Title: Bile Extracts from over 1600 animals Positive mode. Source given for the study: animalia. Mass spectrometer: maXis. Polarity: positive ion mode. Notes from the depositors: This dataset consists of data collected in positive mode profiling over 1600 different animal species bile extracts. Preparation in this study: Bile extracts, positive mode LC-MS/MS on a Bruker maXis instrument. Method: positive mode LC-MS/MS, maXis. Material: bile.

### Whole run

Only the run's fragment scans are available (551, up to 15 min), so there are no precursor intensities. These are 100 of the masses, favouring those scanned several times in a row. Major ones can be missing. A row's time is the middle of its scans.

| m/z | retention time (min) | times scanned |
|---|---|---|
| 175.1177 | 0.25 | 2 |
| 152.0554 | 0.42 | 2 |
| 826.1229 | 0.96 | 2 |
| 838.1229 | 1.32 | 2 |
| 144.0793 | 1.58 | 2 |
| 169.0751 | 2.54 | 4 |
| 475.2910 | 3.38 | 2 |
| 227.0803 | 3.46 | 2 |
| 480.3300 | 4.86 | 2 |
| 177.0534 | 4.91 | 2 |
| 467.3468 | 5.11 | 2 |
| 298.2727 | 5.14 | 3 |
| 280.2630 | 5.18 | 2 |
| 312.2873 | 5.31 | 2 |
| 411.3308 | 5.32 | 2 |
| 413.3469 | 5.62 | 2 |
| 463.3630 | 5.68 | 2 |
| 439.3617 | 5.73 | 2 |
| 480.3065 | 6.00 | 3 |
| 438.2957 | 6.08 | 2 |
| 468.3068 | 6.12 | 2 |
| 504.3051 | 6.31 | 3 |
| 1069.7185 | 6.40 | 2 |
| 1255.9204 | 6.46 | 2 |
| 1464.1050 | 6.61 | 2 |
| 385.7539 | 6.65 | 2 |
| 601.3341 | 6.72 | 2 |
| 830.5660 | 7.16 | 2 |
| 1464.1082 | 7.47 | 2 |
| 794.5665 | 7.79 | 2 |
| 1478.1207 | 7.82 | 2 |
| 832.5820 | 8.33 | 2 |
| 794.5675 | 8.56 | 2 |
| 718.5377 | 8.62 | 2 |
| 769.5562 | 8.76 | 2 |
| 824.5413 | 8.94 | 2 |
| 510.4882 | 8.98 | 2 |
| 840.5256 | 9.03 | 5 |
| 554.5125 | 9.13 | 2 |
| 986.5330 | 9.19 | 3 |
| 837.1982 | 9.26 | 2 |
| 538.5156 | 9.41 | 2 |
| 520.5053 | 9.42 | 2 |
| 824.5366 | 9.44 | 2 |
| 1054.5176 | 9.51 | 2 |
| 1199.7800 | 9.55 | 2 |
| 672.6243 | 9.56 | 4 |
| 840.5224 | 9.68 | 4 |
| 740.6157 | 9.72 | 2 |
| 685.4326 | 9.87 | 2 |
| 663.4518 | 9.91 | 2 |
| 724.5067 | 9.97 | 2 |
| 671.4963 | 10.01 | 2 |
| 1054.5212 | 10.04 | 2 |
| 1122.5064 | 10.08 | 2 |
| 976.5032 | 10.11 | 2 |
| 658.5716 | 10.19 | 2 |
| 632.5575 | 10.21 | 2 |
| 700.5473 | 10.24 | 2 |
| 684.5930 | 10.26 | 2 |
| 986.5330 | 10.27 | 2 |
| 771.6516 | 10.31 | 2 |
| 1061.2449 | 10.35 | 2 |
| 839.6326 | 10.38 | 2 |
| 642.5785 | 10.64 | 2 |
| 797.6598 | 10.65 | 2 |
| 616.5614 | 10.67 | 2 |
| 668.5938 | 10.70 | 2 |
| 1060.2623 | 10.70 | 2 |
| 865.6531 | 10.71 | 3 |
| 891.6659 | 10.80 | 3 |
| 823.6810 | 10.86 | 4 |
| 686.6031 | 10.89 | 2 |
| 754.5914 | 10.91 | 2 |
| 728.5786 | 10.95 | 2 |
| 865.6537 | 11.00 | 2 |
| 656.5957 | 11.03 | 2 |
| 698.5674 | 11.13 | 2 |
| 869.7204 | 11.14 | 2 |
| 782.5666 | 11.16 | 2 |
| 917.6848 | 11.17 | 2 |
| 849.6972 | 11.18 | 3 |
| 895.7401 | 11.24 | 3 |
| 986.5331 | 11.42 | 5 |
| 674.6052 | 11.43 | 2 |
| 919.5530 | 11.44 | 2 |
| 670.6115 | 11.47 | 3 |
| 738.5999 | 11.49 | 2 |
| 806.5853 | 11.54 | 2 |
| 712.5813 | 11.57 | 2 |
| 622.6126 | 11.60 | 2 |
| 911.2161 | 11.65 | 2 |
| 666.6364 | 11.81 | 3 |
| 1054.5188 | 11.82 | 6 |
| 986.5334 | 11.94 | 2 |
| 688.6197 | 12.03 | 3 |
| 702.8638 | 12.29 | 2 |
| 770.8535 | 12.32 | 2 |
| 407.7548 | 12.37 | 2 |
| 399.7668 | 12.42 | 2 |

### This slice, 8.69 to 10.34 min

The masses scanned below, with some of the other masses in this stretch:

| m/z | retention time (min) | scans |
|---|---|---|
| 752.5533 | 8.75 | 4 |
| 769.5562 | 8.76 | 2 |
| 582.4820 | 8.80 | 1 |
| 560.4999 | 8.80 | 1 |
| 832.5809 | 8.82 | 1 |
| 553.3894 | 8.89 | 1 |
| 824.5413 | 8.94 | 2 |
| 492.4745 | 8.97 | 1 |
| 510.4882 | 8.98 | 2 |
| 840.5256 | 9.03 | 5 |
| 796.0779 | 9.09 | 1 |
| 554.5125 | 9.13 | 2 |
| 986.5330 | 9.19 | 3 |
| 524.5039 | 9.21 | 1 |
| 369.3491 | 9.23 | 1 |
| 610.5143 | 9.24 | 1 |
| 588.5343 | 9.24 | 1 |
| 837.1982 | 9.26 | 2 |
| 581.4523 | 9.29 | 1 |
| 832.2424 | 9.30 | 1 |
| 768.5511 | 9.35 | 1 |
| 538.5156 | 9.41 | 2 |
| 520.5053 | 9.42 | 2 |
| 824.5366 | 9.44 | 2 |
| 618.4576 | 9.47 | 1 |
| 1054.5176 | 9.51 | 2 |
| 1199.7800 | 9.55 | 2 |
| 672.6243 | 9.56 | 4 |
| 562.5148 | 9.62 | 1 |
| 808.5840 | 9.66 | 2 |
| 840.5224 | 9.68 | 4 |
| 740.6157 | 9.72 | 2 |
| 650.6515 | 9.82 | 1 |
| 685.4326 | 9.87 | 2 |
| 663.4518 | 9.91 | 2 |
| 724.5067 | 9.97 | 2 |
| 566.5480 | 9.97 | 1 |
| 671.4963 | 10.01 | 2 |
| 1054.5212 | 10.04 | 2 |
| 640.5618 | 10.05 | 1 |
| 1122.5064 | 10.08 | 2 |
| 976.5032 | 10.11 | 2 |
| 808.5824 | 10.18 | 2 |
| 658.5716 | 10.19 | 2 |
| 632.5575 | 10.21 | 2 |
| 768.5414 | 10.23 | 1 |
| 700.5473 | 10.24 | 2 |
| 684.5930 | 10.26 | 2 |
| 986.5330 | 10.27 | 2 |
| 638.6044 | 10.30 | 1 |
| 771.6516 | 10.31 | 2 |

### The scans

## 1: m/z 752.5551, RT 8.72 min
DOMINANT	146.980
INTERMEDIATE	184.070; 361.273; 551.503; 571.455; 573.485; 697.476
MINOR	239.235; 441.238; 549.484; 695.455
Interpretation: Tentative composition C43H79NO7P+.

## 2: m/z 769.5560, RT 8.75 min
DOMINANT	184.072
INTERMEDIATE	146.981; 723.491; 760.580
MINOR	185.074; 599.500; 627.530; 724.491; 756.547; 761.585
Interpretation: Tentative composition C43H79NO8P+. What was isolated is the M+1 isotope of that ion. (p = 0.51)

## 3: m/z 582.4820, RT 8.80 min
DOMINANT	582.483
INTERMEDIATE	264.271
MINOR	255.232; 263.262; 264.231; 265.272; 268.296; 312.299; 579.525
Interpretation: The ion is C36H65NNaO3+. Another ion of the same compound would help confirm this.

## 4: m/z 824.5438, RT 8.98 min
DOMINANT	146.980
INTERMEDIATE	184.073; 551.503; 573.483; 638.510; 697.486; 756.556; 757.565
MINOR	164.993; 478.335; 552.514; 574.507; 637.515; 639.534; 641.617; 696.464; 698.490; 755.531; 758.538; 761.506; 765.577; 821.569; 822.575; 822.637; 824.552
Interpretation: Tentative composition C45H79NO10P+. A better scan would help confirm this. (p = 0.73).
Peak assignments:
164.993 C4H6O5P+
184.073 C5H15NO4P+
551.503 C35H67O4+
552.514 C38H66NO+
573.483 C37H65O4+
761.506 C44H74O8P+

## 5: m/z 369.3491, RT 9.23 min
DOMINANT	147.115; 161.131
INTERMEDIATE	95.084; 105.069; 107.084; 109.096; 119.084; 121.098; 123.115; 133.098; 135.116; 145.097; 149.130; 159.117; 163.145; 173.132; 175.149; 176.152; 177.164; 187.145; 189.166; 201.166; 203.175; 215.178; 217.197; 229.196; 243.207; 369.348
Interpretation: The ion is C27H45+. (p = 0.99). Likely class: Steroids and steroid derivatives.
Peak assignments:
95.084 C7H11+
105.069 C8H9+
107.084 C8H11+
119.084 C9H11+
123.115 C9H15+
135.116 C10H15+
147.115 C11H15+
149.130 C11H17+
159.117 C12H15+
161.131 C12H17+
173.132 C13H17+
175.149 C13H19+
177.164 C13H21+
187.145 C14H19+
215.178 C16H23+
229.196 C17H25+
369.348 C27H45+ (precursor)

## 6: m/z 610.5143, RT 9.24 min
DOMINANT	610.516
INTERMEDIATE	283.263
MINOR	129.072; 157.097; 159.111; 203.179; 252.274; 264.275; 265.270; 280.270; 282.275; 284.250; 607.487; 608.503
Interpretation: [M+Na]+ of Cer 38:4;O2, C38H69NO3. Another ion of the same compound would help confirm this. (p = 0.92).
Peak assignments:
203.179 C15H23+
282.275 C18H36NO+
283.263 C18H35O2+
610.516 C38H69NNaO3+ (precursor)

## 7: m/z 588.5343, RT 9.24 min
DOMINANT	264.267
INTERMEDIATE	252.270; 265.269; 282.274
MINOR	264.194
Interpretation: Comes out with scan 6, and the two masses fit one molecule, C38H69NO3, as [M+Na]+ there and [M+H]+ here. That would make the ion C38H70NO3+.
Peak assignments:
252.270 C17H34N+
264.194 C16H26NO2+
264.267 C18H34N+

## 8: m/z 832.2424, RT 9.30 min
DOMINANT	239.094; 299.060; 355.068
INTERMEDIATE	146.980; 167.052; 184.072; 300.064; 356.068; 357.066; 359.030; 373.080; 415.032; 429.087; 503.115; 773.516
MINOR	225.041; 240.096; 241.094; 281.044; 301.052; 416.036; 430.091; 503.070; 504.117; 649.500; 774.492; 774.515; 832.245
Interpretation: Reads as siloxane background ion. (p = 0.95)

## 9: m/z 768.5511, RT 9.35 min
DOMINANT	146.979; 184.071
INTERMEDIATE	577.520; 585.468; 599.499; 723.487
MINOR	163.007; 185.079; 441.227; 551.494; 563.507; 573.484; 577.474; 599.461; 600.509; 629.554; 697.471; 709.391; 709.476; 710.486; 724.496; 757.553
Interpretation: Tentative composition C43H79NO8P+.
Peak assignments:
184.071 C5H15NO4P+
185.079 C9H13O4+
573.484 C37H65O4+
577.520 C37H69O4+
599.499 C39H67O4+
697.471 C39H70O8P+
709.476 C40H70O8P+
723.487 C41H72O8P+

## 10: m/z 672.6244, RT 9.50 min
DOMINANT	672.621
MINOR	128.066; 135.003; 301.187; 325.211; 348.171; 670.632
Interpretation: The ion is C42H83NNaO3+. Another ion of the same compound would help confirm this.

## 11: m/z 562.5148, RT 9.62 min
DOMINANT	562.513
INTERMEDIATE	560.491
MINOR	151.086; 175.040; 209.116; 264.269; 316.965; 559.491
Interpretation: Tentative composition C36H68NO3+. A better scan would help confirm this.

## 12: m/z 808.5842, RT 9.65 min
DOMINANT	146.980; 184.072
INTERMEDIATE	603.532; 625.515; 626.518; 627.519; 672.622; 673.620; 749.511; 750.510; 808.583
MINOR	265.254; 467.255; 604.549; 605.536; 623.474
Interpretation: The ion is C46H83NO8P+. (p = 0.93). Likely class: Glycerophospholipids.
Peak assignments:
184.072 C5H15NO4P+
265.254 C18H33O+
467.255 C25H40O6P+
603.532 C39H71O4+
623.474 C37H68O5P+
749.511 C43H74O8P+
750.510 C42H73NO8P+
808.583 C46H83NO8P+ (precursor)

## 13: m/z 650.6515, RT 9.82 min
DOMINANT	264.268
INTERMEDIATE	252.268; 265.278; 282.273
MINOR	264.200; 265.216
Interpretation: Tentative formulas, best first: C46H84N+ 0.15.

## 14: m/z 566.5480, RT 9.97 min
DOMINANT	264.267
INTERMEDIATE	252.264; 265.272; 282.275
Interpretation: ceramide; Cer 18:1;O2/18:0; C36H71NO3; [M+H]+.
Peak assignments:
264.267 C18H34N+
282.275 C18H36NO+

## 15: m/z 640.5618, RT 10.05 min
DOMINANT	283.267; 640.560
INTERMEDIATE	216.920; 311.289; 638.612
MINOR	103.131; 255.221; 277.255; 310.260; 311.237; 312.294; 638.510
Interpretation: Tentative composition C40H75NNaO3+. Another ion of the same compound would help confirm this. Some main peaks are unassigned, so the spectrum may be mixed.

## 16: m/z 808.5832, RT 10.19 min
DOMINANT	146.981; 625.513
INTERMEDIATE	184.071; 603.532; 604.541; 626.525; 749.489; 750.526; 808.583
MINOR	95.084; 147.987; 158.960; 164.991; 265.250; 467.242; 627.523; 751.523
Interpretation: The ion is C46H83NO8P+. (p = 0.93).
Peak assignments:
95.084 C7H11+
184.071 C5H15NO4P+
265.250 C18H33O+
603.532 C39H71O4+
751.523 C43H76O8P+
808.583 C46H83NO8P+ (precursor)

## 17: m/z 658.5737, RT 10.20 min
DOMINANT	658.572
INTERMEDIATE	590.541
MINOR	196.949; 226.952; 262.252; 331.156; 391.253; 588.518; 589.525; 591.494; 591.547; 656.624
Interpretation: Tentative formulas, best first: C42H76NO4+ 0.27.

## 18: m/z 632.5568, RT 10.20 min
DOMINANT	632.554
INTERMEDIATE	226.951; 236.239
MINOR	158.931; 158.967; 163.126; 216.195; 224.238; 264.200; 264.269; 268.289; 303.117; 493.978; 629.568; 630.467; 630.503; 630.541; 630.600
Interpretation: Reads as inorganic or metal-containing ion. A better scan would help confirm this. (p = 0.78)

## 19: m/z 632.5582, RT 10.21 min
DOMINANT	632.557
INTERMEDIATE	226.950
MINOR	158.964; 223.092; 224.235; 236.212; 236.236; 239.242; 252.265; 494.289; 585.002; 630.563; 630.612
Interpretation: Reads as inorganic or metal-containing ion. A better scan would help confirm this. (p = 0.78)

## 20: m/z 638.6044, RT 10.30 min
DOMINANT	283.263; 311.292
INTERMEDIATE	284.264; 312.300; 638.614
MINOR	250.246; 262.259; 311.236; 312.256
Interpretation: Tentative composition C40H80NO4+. (p = 0.85).
Peak assignments:
283.263 C18H35O2+
311.292 C20H39O2+

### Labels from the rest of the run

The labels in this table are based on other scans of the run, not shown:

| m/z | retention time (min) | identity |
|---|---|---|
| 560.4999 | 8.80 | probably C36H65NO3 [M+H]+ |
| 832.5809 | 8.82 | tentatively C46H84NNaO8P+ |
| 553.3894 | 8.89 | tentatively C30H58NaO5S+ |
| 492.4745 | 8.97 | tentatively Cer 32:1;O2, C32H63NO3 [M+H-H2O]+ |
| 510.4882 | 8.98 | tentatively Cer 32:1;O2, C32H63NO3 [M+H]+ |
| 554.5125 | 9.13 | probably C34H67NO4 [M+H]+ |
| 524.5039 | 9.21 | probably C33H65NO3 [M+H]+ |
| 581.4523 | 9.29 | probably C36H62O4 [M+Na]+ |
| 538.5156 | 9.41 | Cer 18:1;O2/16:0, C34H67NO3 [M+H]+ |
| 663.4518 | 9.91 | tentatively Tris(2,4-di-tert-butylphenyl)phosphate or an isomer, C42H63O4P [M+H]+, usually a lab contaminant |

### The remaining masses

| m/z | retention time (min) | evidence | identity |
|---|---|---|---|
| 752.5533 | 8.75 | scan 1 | tentatively C43H79NO7P+ |
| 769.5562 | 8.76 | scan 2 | perhaps an isotope peak of C43H79NO8P+ |
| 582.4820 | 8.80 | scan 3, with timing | probably [M+Na]+ of the molecule that gives 560.4999 (C36H65NO3) |
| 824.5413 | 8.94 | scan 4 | tentatively C45H79NO10P+ |
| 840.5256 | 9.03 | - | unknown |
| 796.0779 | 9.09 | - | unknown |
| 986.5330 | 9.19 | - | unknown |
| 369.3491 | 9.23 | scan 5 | C27H45+ |
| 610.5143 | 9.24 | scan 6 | likely Cer 38:4;O2, C38H69NO3 [M+Na]+ |
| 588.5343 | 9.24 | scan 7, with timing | probably [M+H]+ of the molecule that gives 610.5143 (likely Cer 38:4;O2) |
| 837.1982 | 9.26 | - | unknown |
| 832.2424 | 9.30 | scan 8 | probably a siloxane background ion |
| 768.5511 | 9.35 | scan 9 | tentatively C43H79NO8P+ |
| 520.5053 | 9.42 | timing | probably [M+H-H2O]+ of the molecule that gives 538.5156 (Cer 18:1;O2/16:0) |
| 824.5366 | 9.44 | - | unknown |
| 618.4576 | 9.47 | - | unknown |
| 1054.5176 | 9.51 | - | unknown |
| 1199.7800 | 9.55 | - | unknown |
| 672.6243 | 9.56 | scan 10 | probably C42H83NNaO3+ |
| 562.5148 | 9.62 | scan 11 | tentatively C36H68NO3+ |
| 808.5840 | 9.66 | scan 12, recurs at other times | C46H83NO8P+ (perhaps background, or a peak's tail) |
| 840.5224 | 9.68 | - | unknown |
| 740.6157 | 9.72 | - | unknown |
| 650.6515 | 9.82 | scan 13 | unknown |
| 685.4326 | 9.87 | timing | probably [M+Na]+ of the molecule that gives 663.4518 (tentatively Tris(2,4-di-tert-butylphenyl)phosphate or an isomer), usually a lab contaminant |
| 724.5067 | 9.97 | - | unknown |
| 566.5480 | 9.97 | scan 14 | Cer 18:1;O2/18:0, C36H71NO3 [M+H]+ |
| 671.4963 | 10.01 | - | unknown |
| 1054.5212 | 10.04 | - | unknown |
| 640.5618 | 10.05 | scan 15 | tentatively C40H75NNaO3+ (the spectrum may be mixed) |
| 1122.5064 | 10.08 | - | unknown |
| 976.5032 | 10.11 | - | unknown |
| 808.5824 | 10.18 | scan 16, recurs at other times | C46H83NO8P+ (perhaps background, or a peak's tail) |
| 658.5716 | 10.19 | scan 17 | unknown |
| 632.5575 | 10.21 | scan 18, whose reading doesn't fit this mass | unknown |
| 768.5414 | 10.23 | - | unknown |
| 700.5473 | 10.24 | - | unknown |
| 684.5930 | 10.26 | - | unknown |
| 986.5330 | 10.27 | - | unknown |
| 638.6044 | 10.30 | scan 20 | tentatively C40H80NO4+ |
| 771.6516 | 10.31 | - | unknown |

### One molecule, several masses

- At 8.80 min, 2 masses probably come from one molecule, C36H65NO3: 560.4999 [M+H]+ and 582.4820 [M+Na]+.
- At 9.24 min, 2 masses probably come from one molecule, likely Cer 38:4;O2 (C38H69NO3): 610.5143 [M+Na]+ and 588.5343 [M+H]+.
- At 9.41 min, 2 masses probably come from one molecule, Cer 18:1;O2/16:0 (C34H67NO3): 538.5156 [M+H]+ and 520.5053 [M+H-H2O]+.
- At 9.91 min, 2 masses probably come from one molecule, tentatively Tris(2,4-di-tert-butylphenyl)phosphate or an isomer (C42H63O4P), usually a lab contaminant: 663.4518 [M+H]+ and 685.4326 [M+Na]+.